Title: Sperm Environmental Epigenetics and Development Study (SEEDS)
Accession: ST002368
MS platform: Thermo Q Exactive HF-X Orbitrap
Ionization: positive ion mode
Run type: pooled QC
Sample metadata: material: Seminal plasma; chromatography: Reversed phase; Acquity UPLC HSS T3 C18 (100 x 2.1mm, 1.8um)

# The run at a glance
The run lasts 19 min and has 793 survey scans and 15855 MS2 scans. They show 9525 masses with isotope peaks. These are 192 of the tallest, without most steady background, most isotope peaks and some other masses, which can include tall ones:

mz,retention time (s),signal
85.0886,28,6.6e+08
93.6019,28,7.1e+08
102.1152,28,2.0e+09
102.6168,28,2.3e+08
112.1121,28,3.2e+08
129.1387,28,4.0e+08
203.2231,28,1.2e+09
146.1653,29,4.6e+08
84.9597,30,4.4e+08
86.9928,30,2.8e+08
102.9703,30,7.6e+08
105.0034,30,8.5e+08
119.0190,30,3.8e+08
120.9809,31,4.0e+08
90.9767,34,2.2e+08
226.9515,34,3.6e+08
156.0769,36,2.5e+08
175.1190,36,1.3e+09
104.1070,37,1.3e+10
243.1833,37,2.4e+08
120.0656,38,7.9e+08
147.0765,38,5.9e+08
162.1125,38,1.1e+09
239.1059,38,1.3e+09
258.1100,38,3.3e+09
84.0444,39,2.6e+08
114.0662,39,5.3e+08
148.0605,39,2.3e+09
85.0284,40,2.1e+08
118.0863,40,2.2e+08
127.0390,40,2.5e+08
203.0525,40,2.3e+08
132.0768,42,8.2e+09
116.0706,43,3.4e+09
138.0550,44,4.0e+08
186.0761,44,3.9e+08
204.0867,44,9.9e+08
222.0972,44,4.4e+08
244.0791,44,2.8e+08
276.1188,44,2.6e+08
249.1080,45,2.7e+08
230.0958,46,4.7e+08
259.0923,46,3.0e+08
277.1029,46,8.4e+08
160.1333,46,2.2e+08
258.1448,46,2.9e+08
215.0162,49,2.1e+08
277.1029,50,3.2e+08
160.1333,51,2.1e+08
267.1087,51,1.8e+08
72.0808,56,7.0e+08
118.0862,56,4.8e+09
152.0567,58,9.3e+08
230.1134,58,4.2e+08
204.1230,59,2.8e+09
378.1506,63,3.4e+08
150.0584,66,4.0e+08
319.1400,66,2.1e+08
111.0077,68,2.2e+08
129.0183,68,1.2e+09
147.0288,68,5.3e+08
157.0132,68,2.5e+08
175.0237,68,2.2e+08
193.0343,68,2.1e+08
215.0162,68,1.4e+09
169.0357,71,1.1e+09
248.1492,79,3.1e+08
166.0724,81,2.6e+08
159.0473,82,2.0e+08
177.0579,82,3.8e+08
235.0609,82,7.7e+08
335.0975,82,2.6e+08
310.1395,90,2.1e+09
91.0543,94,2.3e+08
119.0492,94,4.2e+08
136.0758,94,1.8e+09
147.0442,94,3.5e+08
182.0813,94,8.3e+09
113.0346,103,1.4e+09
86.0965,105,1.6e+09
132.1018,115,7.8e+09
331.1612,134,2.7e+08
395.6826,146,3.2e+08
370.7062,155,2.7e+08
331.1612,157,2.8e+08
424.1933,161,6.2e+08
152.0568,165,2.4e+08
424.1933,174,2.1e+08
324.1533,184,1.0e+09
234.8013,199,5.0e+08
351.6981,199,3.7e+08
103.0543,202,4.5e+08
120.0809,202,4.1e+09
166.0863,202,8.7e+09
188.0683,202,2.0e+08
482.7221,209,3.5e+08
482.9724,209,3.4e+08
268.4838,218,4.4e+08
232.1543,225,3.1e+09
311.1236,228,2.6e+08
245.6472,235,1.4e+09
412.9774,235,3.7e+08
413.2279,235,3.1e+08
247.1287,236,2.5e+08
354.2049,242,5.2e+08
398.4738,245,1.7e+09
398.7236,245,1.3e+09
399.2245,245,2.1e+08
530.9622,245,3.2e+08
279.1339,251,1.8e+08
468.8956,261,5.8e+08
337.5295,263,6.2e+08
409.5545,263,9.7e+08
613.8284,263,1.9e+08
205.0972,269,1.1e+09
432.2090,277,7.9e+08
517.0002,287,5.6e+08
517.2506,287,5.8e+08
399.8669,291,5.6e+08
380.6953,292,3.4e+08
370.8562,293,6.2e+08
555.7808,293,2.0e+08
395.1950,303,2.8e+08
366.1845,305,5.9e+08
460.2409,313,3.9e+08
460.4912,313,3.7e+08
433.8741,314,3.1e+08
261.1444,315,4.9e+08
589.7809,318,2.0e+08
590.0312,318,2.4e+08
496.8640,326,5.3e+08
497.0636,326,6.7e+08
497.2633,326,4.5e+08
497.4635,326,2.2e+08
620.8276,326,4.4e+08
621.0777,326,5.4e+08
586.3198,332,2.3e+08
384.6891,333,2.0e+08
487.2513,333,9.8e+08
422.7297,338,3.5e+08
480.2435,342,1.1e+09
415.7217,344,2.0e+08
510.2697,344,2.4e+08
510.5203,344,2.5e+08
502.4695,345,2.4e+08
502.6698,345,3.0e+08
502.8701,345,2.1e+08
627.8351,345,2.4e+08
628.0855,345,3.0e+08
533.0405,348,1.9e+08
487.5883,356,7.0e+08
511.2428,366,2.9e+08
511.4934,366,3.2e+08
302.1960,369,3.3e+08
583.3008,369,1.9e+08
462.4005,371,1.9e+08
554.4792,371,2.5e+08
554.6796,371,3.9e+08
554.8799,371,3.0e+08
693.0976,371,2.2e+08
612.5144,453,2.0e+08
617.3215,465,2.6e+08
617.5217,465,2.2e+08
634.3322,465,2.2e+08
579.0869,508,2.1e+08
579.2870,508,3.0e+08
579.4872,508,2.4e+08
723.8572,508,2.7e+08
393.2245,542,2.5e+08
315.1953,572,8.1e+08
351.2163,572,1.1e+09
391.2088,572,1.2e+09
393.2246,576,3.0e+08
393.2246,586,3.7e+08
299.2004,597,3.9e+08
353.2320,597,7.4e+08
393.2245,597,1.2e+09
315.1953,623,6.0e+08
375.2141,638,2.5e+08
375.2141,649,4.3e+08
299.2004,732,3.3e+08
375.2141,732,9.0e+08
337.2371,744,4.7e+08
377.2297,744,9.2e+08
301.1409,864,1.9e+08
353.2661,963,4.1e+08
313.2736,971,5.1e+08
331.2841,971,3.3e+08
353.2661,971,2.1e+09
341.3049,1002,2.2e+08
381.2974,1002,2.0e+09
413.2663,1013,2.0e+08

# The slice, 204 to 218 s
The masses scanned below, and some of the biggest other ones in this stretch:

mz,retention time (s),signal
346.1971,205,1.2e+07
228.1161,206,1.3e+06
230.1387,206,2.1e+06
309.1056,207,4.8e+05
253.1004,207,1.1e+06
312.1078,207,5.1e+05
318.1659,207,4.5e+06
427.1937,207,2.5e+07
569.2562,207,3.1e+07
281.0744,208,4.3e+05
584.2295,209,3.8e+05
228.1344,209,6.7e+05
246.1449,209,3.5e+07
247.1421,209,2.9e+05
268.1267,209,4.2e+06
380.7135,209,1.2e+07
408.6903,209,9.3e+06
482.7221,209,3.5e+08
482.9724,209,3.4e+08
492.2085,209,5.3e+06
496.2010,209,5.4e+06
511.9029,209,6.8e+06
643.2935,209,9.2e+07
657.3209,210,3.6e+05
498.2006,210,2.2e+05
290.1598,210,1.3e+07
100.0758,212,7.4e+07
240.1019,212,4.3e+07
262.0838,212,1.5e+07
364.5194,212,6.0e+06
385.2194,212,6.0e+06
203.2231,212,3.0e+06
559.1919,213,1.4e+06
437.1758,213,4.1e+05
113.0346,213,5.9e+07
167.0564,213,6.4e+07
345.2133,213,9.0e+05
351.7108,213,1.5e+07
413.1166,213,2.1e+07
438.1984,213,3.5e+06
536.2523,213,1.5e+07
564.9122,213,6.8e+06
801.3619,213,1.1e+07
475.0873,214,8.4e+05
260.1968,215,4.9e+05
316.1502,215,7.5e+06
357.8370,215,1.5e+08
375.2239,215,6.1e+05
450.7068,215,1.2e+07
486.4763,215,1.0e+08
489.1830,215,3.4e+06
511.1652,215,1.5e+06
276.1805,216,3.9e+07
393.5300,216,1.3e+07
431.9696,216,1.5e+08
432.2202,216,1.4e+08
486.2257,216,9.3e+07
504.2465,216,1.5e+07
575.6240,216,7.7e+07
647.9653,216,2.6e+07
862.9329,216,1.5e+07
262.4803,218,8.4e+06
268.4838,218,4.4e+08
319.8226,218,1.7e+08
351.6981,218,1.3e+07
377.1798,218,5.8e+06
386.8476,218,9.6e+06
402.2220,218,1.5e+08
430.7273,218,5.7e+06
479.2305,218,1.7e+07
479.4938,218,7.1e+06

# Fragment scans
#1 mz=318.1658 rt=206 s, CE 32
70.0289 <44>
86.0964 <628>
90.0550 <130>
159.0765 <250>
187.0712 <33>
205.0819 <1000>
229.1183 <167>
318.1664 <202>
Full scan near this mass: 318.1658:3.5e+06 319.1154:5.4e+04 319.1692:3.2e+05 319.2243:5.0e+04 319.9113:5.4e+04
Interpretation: Likely formula C13H23N3O6 ([M+H]+, ion C13H24N3O6+). Likely class: Carboxylic acids and derivatives.
Peak formulas, by exact mass: 70.0289 C3H4NO+; 86.0964 C5H12N+; 90.0550 C3H8NO2+; 159.0765 C6H11N2O3+ (loss of C7H13NO3); 205.0819 C7H13N2O5+ (loss of C6H11NO); 229.1183 C10H17N2O4+ (loss of C3H7NO2); 318.1664 C13H24N3O6+ (precursor)
Structure candidates for C13H23N3O6 [M+H]+, most likely first: Leu-Asp-Ala, CC(C)CC(N)C(=O)NC(CC(=O)O)C(=O)NC(C)C(=O)O: 7%; Ile-Asp-Ala, CCC(C)C(N)C(=O)NC(CC(=O)O)C(=O)NC(C)C(=O)O: 7%; other: 86%

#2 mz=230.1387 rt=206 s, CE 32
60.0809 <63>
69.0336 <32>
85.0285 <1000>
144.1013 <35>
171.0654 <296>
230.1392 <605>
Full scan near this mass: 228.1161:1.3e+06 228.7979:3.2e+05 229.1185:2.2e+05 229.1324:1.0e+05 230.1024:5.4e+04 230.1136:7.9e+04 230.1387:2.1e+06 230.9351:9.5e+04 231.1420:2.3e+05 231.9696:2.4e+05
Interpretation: CAR 4:1, C11H19NO4, [M+H]+; acylcarnitine by its class-specific fragments. The chain is known only by its carbons and double bonds.
Peak formulas, by exact mass: 60.0809 C3H10N+ (loss of C8H10O4); 85.0285 C4H5O2+ (loss of C7H15NO2); 171.0654 C8H11O4+ (loss of C3H9N); 230.1392 C11H20NO4+ (precursor)

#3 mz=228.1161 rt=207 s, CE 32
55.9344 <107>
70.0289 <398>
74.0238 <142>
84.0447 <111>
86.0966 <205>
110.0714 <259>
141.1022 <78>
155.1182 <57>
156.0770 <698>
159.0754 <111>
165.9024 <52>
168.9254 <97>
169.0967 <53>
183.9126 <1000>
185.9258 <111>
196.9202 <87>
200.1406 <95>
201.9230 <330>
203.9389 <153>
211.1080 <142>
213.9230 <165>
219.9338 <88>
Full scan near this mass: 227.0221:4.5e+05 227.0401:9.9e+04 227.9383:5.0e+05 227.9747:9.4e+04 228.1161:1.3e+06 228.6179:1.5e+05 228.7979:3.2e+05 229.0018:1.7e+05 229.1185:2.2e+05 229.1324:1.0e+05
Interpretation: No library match. Formula: undetermined. Small ions: 155.1182 C8H15N2O+, 141.1022 C7H13N2O+, 110.0714 C5H8N3+, 86.0966 C5H12N+, 84.0447 C4H6NO+, 70.0289 C3H4NO+. Often a marker: 110.0714 (histidine immonium), 86.0966 (leucine or isoleucine immonium); isomers are possible.

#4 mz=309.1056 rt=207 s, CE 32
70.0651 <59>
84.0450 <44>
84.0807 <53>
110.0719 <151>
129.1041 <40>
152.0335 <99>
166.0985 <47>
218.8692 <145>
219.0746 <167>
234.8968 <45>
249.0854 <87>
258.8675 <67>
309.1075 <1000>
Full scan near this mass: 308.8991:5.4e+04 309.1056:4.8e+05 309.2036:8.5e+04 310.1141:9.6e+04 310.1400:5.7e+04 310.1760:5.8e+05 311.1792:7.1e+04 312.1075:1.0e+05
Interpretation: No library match. Formula: undetermined. Losses from the precursor: C2H4O2 to 249.0854. Small ions: 84.0807 C5H10N+, 84.0450 C4H6NO+, 70.0651 C4H8N+. Often a marker: 84.0807 (lysine or pipecolate immonium), 84.0450 (glutamate or glutamine fragment), 70.0651 (proline immonium); isomers are possible.

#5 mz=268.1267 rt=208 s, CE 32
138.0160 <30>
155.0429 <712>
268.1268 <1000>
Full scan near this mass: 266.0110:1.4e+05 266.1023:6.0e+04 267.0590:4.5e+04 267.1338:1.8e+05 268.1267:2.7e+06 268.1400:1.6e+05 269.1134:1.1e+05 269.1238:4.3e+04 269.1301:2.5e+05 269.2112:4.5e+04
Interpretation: Likely formula C10H19N3O4 ([M+Na]+, ion C10H19N3NaO4+). Likely class: Carboxylic acids and derivatives.
Peak formulas, by exact mass: 138.0160 C4H5NNaO3+ (loss of C6H14N2O); 155.0429 C4H8N2NaO3+ (loss of C6H11NO); 268.1268 C10H19N3NaO4+ (precursor)

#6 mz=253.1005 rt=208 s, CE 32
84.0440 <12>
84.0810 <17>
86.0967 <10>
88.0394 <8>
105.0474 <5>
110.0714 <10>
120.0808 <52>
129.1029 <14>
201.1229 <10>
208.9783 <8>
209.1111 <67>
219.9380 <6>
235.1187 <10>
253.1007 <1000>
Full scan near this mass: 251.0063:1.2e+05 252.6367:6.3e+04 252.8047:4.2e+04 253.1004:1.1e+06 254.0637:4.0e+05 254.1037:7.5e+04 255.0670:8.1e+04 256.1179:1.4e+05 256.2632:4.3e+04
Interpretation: Tentative composition C12H17N2O2S+.
Peak formulas, by exact mass: 84.0440 C4H6NO+ (loss of C8H11NOS); 84.0810 C5H10N+ (loss of C7H7NO2S); 86.0967 C5H12N+ (loss of C7H5NO2S); 88.0394 C3H6NO2+ (loss of C9H11NS); 105.0474 C3H9N2S+ (loss of C9H8O2); 120.0808 C8H10N+ (loss of C4H7NO2S); 129.1029 C6H13N2O+ (loss of C6H4OS); 209.1111 C11H17N2S+ (loss of CO2); 253.1007 C12H17N2O2S+ (precursor)

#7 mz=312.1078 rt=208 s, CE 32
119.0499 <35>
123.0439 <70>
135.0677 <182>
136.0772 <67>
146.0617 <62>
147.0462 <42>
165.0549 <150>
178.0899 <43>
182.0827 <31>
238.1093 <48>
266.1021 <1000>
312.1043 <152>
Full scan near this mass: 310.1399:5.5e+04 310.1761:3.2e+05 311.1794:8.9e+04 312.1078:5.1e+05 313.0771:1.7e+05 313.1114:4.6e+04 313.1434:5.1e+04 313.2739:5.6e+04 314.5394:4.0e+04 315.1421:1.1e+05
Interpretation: Tentatively O=C(O)CCC(NC(Cc1ccc(O)cc1)C(=O)O)C(=O)O or a related isomer (C14H17NO7, [M+H]+). Likely class: Carboxylic acids and derivatives.
Peak formulas, by exact mass: 123.0439 C7H7O2+ (loss of C7H11NO5); 135.0677 C8H9NO+•; 165.0549 C9H9O3+ (loss of C5H9NO4); 266.1021 C13H16NO5+ (loss of CH2O2); 312.1043 C14H18NO7+ (precursor)
Structure candidates for C14H17NO7 [M+H]+, most likely first: O=C(O)CCC(NC(Cc1ccc(O)cc1)C(=O)O)C(=O)O: 39%; other: 61%

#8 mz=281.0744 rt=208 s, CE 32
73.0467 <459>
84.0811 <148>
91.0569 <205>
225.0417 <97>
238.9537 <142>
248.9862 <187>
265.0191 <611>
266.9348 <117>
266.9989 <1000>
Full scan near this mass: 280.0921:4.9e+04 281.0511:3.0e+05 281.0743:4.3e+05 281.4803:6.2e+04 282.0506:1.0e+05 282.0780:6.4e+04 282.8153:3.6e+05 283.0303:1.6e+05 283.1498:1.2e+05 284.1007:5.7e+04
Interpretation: Likely siloxane background ion.

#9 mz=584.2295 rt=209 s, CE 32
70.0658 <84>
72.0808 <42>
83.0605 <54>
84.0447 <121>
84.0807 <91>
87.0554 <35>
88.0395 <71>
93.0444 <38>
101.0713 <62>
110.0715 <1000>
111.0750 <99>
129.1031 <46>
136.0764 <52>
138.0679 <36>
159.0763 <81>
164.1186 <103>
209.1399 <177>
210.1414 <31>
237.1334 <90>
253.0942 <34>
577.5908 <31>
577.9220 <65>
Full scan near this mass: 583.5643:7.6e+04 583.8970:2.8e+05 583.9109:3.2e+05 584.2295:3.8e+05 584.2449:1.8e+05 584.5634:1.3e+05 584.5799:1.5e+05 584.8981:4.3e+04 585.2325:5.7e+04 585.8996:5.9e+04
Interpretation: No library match. Formula: undetermined. Small ions: 164.1186 C9H14N3+, 159.0763 C6H11N2O3+, 136.0764 C8H10NO+, 110.0715 C5H8N3+, 101.0713 C4H9N2O+, 88.0395 C3H6NO2+, 84.0807 C5H10N+, 84.0447 C4H6NO+, 83.0605 C4H7N2+. Often a marker: 110.0715 (histidine immonium); isomers are possible. The spectrum may be mixed.

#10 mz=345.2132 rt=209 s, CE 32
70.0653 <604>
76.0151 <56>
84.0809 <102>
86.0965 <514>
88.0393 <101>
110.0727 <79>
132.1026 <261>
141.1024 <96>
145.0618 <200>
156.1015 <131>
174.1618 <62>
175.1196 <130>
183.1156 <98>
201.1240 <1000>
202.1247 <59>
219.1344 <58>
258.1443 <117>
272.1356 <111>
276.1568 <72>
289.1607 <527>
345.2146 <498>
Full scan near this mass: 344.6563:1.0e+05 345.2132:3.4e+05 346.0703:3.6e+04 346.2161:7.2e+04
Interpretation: Likely formula C15H28N4O5 ([M+H]+, ion C15H29N4O5+). A better scan would help confirm this.
Peak formulas, by exact mass: 70.0653 C4H8N+; 84.0809 C5H10N+; 86.0965 C5H12N+; 88.0393 C3H6NO2+; 132.1026 C6H14NO2+; 141.1024 C7H13N2O+; 145.0618 C5H9N2O3+; 156.1015 C8H14NO2+ (loss of C7H15N3O3); 175.1196 C6H15N4O2+ (loss of C9H14O3); 201.1240 C9H17N2O3+ (loss of C6H12N2O2); 219.1344 C9H19N2O4+ (loss of C6H10N2O); 258.1443 C11H20N3O4+ (loss of C4H9NO); 345.2146 C15H29N4O5+ (precursor)

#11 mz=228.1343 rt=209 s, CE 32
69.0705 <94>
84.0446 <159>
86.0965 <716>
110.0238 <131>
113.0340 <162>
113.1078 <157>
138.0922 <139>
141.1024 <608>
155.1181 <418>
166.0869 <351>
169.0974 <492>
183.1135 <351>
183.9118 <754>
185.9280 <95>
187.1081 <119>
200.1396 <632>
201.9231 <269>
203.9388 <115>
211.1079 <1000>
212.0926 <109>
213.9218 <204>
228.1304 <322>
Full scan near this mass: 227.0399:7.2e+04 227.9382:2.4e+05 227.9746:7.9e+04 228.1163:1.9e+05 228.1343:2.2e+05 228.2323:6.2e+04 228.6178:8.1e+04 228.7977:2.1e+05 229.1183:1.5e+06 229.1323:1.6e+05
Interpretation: Tentative composition C10H18N3O3+. Likely class: Carboxylic acids and derivatives. The spectrum may be mixed.
Peak formulas, by exact mass: 69.0705 C5H9+ (loss of C5H9N3O3); 84.0446 C4H6NO+ (loss of C6H12N2O2); 86.0965 C5H12N+ (loss of C5H6N2O3); 110.0238 C5H4NO2+ (loss of C5H14N2O); 113.0340 C4H5N2O2+ (loss of C6H13NO); 113.1078 C6H13N2+ (loss of C4H5NO3); 138.0922 C8H12NO+ (loss of C2H6N2O2); 141.1024 C7H13N2O+ (loss of C3H5NO2); 155.1181 C8H15N2O+ (loss of C2H3NO2); 166.0869 C9H12NO2+ (loss of CH6N2O); 169.0974 C8H13N2O2+ (loss of C2H5NO); 183.1135 C9H15N2O2+ (loss of CH3NO); 187.1081 C8H15N2O3+ (loss of C2H3N); 200.1396 C9H18N3O2+ (loss of CO); 211.1079 C10H15N2O3+ (loss of NH3)
Structure candidates, most likely first: Asparaginyl-Isoleucine, CCC(C)C(NC(=O)C(N)CC(N)=O)C(=O)O as [M+H-H2O]+: 7%; CC(C)CC1NC(=O)C(CC(N)=O)NC1=O as [M+H]+: 6%; Cordycedipeptide A, CCC(C)C1NC(=O)C(CC(N)=O)NC1=O as [M+H]+: 5%; other: 82%

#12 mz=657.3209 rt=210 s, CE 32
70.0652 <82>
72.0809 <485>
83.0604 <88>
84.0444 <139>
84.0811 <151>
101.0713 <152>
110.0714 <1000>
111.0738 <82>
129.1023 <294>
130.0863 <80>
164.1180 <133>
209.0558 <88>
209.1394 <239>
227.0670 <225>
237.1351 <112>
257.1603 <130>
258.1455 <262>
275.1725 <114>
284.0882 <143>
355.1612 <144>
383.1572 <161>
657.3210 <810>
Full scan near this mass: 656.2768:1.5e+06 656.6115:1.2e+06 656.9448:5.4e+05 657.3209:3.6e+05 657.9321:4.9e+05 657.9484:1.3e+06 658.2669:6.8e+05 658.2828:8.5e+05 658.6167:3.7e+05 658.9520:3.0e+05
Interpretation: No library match. Formula: undetermined. Small ions: 164.1180 C9H14N3+, 130.0863 C6H12NO2+, 129.1023 C6H13N2O+, 110.0714 C5H8N3+, 101.0713 C4H9N2O+, 84.0811 C5H10N+, 84.0444 C4H6NO+, 83.0604 C4H7N2+, 72.0809 C4H10N+, 70.0652 C4H8N+. Often a marker: 110.0714 (histidine immonium), 84.0811 (lysine or pipecolate immonium); isomers are possible. The spectrum may be mixed.

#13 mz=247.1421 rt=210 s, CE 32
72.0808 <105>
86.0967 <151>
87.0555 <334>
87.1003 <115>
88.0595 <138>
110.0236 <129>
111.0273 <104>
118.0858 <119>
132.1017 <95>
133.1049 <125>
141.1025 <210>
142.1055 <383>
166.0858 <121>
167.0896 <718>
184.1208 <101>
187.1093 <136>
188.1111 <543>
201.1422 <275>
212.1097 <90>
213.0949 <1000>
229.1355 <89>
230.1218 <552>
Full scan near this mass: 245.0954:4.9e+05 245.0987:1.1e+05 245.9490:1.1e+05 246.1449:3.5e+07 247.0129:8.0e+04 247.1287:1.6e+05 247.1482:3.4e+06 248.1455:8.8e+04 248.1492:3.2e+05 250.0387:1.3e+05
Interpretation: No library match. Formula: undetermined. Small ions: 141.1025 C7H13N2O+, 132.1017 C6H14NO2+, 118.0858 C5H12NO2+, 110.0236 C5H4NO2+, 87.0555 C3H7N2O+, 86.0967 C5H12N+, 72.0808 C4H10N+. Often a marker: 86.0967 (leucine or isoleucine immonium); isomers are possible. The spectrum may be mixed.

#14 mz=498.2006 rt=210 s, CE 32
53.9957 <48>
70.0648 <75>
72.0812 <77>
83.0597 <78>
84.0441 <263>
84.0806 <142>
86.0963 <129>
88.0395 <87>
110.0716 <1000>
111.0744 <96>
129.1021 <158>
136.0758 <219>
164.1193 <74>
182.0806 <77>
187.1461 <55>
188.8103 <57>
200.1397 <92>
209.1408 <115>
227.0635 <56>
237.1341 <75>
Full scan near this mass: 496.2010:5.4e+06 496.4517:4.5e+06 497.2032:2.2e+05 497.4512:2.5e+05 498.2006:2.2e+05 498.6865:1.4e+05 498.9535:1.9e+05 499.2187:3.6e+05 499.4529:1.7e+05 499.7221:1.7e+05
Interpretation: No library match. Formula: undetermined. Small ions: 136.0758 C8H10NO+, 129.1021 C6H13N2O+, 110.0716 C5H8N3+, 88.0395 C3H6NO2+, 86.0963 C5H12N+, 84.0806 C5H10N+, 84.0441 C4H6NO+, 72.0812 C4H10N+, 70.0648 C4H8N+. Often a marker: 136.0758 (tyrosine immonium), 110.0716 (histidine immonium), 84.0441 (glutamate or glutamine fragment); isomers are possible. The spectrum may be mixed.

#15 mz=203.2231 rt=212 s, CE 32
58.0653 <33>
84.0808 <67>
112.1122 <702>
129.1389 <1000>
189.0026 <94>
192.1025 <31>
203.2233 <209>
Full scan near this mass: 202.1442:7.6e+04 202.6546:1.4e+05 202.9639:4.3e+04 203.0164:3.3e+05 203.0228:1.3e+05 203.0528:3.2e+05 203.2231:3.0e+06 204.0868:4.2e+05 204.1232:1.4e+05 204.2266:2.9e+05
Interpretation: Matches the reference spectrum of Spermine. Formula C10H26N4, ion [M+H]+, structure NCCCNCCCCNCCCN. (Organic nitrogen compounds > Organonitrogen compounds).
Peak formulas, by exact mass: 58.0653 C3H8N+ (loss of C7H19N3); 84.0808 C5H10N+; 129.1389 C7H17N2+ (*CCCCNCCCN); 203.2233 C10H27N4+ (precursor)

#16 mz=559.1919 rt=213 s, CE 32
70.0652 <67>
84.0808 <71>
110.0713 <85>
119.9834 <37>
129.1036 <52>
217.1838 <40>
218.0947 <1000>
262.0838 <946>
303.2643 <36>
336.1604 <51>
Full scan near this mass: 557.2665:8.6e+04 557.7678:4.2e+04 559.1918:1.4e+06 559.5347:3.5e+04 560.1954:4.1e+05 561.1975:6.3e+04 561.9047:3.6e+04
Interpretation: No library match. Formula: undetermined. Small ions: 110.0713 C5H8N3+, 84.0808 C5H10N+, 70.0652 C4H8N+.

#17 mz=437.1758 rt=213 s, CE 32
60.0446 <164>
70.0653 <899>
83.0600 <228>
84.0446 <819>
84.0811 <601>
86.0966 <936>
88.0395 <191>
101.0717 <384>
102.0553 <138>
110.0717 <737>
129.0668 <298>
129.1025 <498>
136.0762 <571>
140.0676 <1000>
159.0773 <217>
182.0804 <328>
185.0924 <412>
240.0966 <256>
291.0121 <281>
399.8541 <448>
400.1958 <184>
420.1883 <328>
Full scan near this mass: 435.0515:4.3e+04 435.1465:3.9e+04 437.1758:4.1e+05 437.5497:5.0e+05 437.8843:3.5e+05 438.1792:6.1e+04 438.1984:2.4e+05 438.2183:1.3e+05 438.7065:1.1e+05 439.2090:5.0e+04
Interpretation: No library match. Formula: undetermined. Small ions: 136.0762 C8H10NO+, 129.1025 C6H13N2O+, 110.0717 C5H8N3+, 102.0553 C4H8NO2+, 88.0395 C3H6NO2+, 86.0966 C5H12N+, 84.0811 C5H10N+, 84.0446 C4H6NO+, 83.0600 C4H7N2+, 70.0653 C4H8N+, 60.0446 C2H6NO+. Often a marker: 136.0762 (tyrosine immonium), 110.0717 (histidine immonium), 86.0966 (leucine or isoleucine immonium); isomers are possible. The spectrum may be mixed.

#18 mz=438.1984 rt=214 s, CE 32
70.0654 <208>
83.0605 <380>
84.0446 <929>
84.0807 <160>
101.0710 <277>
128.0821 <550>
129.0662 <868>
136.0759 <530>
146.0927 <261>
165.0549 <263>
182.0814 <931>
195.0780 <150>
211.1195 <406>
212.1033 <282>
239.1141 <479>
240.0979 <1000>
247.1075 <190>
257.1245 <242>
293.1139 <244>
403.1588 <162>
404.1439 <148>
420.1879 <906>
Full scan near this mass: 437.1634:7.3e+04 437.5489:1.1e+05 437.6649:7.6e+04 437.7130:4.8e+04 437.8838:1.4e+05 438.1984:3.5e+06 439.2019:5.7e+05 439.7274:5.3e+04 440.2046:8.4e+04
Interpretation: Tentatively NC(=O)CCC(N)C(=O)NC(CCC(N)=O)C(=O)NC(Cc1ccc(O)cc1)C(=O)O or a related isomer (C19H27N5O7, [M+H]+).
Peak formulas, by exact mass: 70.0654 C4H8N+; 83.0605 C4H7N2+; 84.0446 C4H6NO+; 84.0807 C5H10N+; 101.0710 C4H9N2O+; 128.0821 C5H10N3O+; 129.0662 C5H9N2O2+; 136.0759 C8H10NO+; 146.0927 C5H12N3O2+; 165.0549 C9H9O3+; 182.0814 C9H12NO3+; 211.1195 C9H15N4O2+; 212.1033 C9H14N3O3+; 239.1141 C10H15N4O3+ (loss of C9H13NO4); 240.0979 C10H14N3O4+ (loss of C9H14N2O3); 247.1075 C13H15N2O3+ (loss of C6H13N3O4); 257.1245 C10H17N4O4+ (loss of C9H11NO3); 293.1139 C14H17N2O5+ (loss of C5H11N3O2); 420.1879 C19H26N5O6+ (loss of H2O)

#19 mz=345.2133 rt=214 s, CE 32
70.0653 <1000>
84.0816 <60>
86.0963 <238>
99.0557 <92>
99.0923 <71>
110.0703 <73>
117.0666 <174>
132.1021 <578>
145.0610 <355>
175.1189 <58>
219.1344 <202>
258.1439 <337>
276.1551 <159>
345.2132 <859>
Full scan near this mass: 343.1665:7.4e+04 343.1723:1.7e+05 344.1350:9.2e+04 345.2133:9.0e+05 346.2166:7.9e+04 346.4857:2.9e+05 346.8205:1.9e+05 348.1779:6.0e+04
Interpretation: Likely formula C15H28N4O5 ([M+H]+, ion C15H29N4O5+).
Peak formulas, by exact mass: 70.0653 C4H8N+; 84.0816 C5H10N+; 86.0963 C5H12N+; 99.0557 C4H7N2O+; 99.0923 C5H11N2+; 117.0666 C4H9N2O2+; 132.1021 C6H14NO2+; 145.0610 C5H9N2O3+; 175.1189 C6H15N4O2+ (loss of C9H14O3); 219.1344 C9H19N2O4+ (loss of C6H10N2O); 276.1551 C11H22N3O5+ (loss of C4H7N); 345.2132 C15H29N4O5+ (precursor)

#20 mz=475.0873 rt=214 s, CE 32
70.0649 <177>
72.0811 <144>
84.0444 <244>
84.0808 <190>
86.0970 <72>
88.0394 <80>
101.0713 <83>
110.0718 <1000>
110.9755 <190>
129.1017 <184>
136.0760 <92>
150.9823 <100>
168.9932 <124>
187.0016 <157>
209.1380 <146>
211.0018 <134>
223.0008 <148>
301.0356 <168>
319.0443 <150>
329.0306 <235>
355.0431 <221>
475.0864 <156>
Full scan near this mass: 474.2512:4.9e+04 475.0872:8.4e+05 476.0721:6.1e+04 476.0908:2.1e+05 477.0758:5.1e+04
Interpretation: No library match. Formula: undetermined. Losses from the precursor: C6H10O4 to 329.0306, C12H20O10 to 150.9823. Small ions: 136.0760 C8H10NO+, 110.0718 C5H8N3+, 101.0713 C4H9N2O+, 88.0394 C3H6NO2+, 86.0970 C5H12N+, 84.0808 C5H10N+, 84.0444 C4H6NO+, 72.0811 C4H10N+, 70.0649 C4H8N+. Often a marker: 110.0718 (histidine immonium), 84.0808 (lysine or pipecolate immonium), 84.0444 (glutamate or glutamine fragment); isomers are possible.

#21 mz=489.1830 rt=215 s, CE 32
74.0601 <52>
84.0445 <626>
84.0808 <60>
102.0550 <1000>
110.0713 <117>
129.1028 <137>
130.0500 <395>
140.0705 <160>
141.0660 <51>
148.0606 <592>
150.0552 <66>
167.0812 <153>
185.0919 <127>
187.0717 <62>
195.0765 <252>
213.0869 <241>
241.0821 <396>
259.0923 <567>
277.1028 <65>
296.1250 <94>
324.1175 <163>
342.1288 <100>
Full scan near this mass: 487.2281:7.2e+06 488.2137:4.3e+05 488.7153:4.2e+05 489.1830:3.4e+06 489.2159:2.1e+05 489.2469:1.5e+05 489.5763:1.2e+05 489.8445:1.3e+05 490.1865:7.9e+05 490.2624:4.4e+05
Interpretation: Likely formula C19H28N4O11 ([M+H]+, ion C19H29N4O11+).
Peak formulas, by exact mass: 74.0601 C3H8NO+; 84.0445 C4H6NO+; 84.0808 C5H10N+; 102.0550 C4H8NO2+; 110.0713 C5H8N3+; 129.1028 C6H13N2O+; 130.0500 C5H8NO3+; 140.0705 C7H10NO2+; 141.0660 C6H9N2O2+; 148.0606 C5H10NO4+; 150.0552 C8H8NO2+; 167.0812 C8H11N2O2+; 185.0919 C8H13N2O3+; 187.0717 C7H11N2O4+; 195.0765 C9H11N2O3+; 213.0869 C9H13N2O4+; 241.0821 C10H13N2O5+; 259.0923 C10H15N2O6+; 277.1028 C10H17N2O7+; 296.1250 C13H18N3O5+ (loss of C6H11NO6); 342.1288 C14H20N3O7+ (loss of C5H9NO4)
Structure candidates, most likely first: CC(O)C(NC(=O)C1CCC(=O)N1)C(=O)NC(CCC(=O)O)C(=O)NC(CCC(=O)O)C(=O)O as [M+H]+ (in silico): 8%; CC(O)C(NC(=O)C(N)CCC(=O)O)C(=O)NC(CCC(=O)O)C(=O)NC(CCC(=O)O)C(=O)O as [M+H-H2O]+ (in silico): 4%; other: 88%

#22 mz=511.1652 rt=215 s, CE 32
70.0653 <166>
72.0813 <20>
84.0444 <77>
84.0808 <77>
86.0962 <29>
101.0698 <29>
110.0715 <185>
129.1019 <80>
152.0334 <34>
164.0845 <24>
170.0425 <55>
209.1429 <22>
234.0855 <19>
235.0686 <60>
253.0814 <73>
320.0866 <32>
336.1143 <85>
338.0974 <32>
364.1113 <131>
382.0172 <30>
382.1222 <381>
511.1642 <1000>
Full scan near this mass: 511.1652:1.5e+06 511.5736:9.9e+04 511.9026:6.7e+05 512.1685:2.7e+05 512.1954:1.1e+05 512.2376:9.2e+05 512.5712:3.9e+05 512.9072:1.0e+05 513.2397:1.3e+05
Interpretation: Comes out with scan 21, and the two masses fit one molecule, C19H28N4O11, as [M+H]+ there and [M+Na]+ here. The ion is then C19H28N4NaO11+.
Peak formulas, by exact mass: 70.0653 C4H8N+; 72.0813 C4H10N+; 84.0444 C4H6NO+; 84.0808 C5H10N+; 86.0962 C5H12N+; 110.0715 C5H8N3+; 129.1019 C6H13N2O+; 170.0425 C5H9NNaO4+; 234.0855 C9H13N3NaO3+; 235.0686 C9H12N2NaO4+; 253.0814 C11H13N2O5+; 364.1113 C14H19N3NaO7+ (loss of C5H9NO4); 382.1222 C14H21N3NaO8+ (loss of C5H7NO3); 511.1642 C19H28N4NaO11+ (precursor)

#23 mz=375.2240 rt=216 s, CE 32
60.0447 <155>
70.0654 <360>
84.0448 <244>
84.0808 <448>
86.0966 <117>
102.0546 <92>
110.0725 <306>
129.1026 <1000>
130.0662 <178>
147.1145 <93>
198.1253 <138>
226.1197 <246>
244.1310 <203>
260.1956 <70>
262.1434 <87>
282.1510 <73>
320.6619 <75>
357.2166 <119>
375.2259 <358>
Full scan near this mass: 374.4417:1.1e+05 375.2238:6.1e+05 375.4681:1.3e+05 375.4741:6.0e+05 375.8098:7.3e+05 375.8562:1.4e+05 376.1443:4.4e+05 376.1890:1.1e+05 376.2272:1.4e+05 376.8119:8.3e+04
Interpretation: Likely formula C16H30N4O6 ([M+H]+, ion C16H31N4O6+). Likely class: Polypeptides. The spectrum may be mixed.
Peak formulas, by exact mass: 60.0447 C2H6NO+; 70.0654 C4H8N+; 84.0448 C4H6NO+; 84.0808 C5H10N+; 86.0966 C5H12N+; 102.0546 C4H8NO2+; 129.1026 C6H13N2O+; 130.0662 C9H8N+; 226.1197 C10H16N3O3+ (loss of C6H15NO3); 262.1434 C15H20NO3+; 375.2259 C16H31N4O6+ (precursor)
Structure candidates for C16H30N4O6 [M+H]+, most likely first: Asp-Lys-Leu, CC(C)CC(NC(=O)C(CCCCN)NC(=O)C(N)CC(=O)O)C(=O)O: 7%; Asp-Lys-Ile, CCC(C)C(NC(=O)C(CCCCN)NC(=O)C(N)CC(=O)O)C(=O)O: 4%; other: 89%

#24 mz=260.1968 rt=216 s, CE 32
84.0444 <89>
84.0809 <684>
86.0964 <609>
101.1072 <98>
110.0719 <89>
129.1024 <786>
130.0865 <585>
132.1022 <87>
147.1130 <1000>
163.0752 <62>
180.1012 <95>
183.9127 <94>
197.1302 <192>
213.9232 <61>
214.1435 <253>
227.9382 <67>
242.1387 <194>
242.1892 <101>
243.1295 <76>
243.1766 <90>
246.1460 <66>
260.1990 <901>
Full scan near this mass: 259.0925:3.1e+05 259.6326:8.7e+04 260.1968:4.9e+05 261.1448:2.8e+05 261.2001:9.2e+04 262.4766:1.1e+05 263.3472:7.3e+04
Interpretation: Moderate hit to isoleucyl-lysine, CCC(C)C(N)C(=O)NC(CCCCN)C(=O)O; C12H25N3O3 as [M+H]+. The formula is firmer than the structure. Class: Organic acids and derivatives / Carboxylic acids and derivatives.
Peak formulas, by exact mass: 84.0444 C4H6NO+ (loss of C8H20N2O2); 84.0809 C5H10N+ (loss of C7H16N2O3); 86.0964 C5H12N+ (loss of C7H14N2O3); 101.1072 C5H13N2+ (loss of C7H13NO3); 110.0719 C5H8N3+; 129.1024 C6H13N2O+ (loss of C6H13NO2); 130.0865 C6H12NO2+ (loss of C6H14N2O); 132.1022 C6H14NO2+ (loss of C6H12N2O); 147.1130 C6H15N2O2+ (loss of C6H11NO); 260.1990 C12H26N3O3+ (precursor)

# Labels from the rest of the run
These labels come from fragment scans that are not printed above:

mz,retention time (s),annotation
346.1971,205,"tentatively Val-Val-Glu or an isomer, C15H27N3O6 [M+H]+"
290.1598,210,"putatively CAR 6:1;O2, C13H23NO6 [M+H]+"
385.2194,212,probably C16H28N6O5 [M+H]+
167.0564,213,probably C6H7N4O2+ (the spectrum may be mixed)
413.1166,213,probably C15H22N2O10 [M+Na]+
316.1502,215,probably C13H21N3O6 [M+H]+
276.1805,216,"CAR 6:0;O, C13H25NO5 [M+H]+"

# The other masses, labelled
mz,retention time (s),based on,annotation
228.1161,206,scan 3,not assigned
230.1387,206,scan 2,"CAR 4:1, C11H19NO4 [M+H]+"
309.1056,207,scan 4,not assigned
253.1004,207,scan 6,tentatively C12H17N2O2S+
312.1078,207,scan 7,"tentatively O=C(O)CCC(NC(Cc1ccc(O)cc1)C(=O)O)C(=O)O or an isomer, C14H17NO7 [M+H]+"
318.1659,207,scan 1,probably C13H23N3O6 [M+H]+
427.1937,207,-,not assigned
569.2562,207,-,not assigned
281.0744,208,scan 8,probably a siloxane background ion
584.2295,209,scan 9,not assigned
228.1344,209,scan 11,tentatively C10H18N3O3+ (the spectrum may be mixed)
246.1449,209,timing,probably [M+H]+ of the molecule that gives 268.1267 (C10H19N3O4)
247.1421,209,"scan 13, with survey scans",probably an isotope peak of 246.1449
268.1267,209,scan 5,probably C10H19N3O4 [M+Na]+
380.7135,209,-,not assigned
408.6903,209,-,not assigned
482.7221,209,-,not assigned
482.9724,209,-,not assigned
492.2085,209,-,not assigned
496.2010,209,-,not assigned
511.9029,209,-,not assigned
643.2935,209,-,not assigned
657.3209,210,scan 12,not assigned
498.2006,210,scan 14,not assigned
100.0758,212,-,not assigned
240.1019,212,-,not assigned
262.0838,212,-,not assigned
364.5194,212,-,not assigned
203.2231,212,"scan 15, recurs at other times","putatively Spermine, C10H26N4 [M+H]+ (perhaps background, or a peak's tail)"
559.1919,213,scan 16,not assigned
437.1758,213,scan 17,not assigned
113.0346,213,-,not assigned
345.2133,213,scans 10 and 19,probably C15H28N4O5 [M+H]+
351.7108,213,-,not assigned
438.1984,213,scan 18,"tentatively NC(=O)CCC(N)C(=O)NC(CCC(N)=O)C(=O)NC(Cc1ccc(O)cc1)C(=O)O or an isomer, C19H27N5O7 [M+H]+"
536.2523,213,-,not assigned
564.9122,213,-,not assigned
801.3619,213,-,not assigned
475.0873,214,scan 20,not assigned
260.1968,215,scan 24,"tentatively isoleucyl-lysine or an isomer, C12H25N3O3 [M+H]+"
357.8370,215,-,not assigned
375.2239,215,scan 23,probably C16H30N4O6 [M+H]+ (the spectrum may be mixed)
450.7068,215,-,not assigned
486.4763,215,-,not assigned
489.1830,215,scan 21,probably C19H28N4O11 [M+H]+
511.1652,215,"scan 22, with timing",probably [M+Na]+ of the molecule that gives 489.1830 (C19H28N4O11)
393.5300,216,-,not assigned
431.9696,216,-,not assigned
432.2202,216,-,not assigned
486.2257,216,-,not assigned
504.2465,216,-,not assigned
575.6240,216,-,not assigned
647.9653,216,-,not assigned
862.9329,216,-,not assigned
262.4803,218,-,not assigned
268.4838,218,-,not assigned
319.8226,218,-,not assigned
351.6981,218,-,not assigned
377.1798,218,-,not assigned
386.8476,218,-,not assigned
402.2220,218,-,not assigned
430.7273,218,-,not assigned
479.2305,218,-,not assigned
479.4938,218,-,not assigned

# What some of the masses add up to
- At 209 s, 2 masses probably come from one molecule, C10H19N3O4: 268.1267 [M+Na]+ and 246.1449 [M+H]+.
- At 215 s, 2 masses probably come from one molecule, C19H28N4O11: 489.1830 [M+H]+ and 511.1652 [M+Na]+.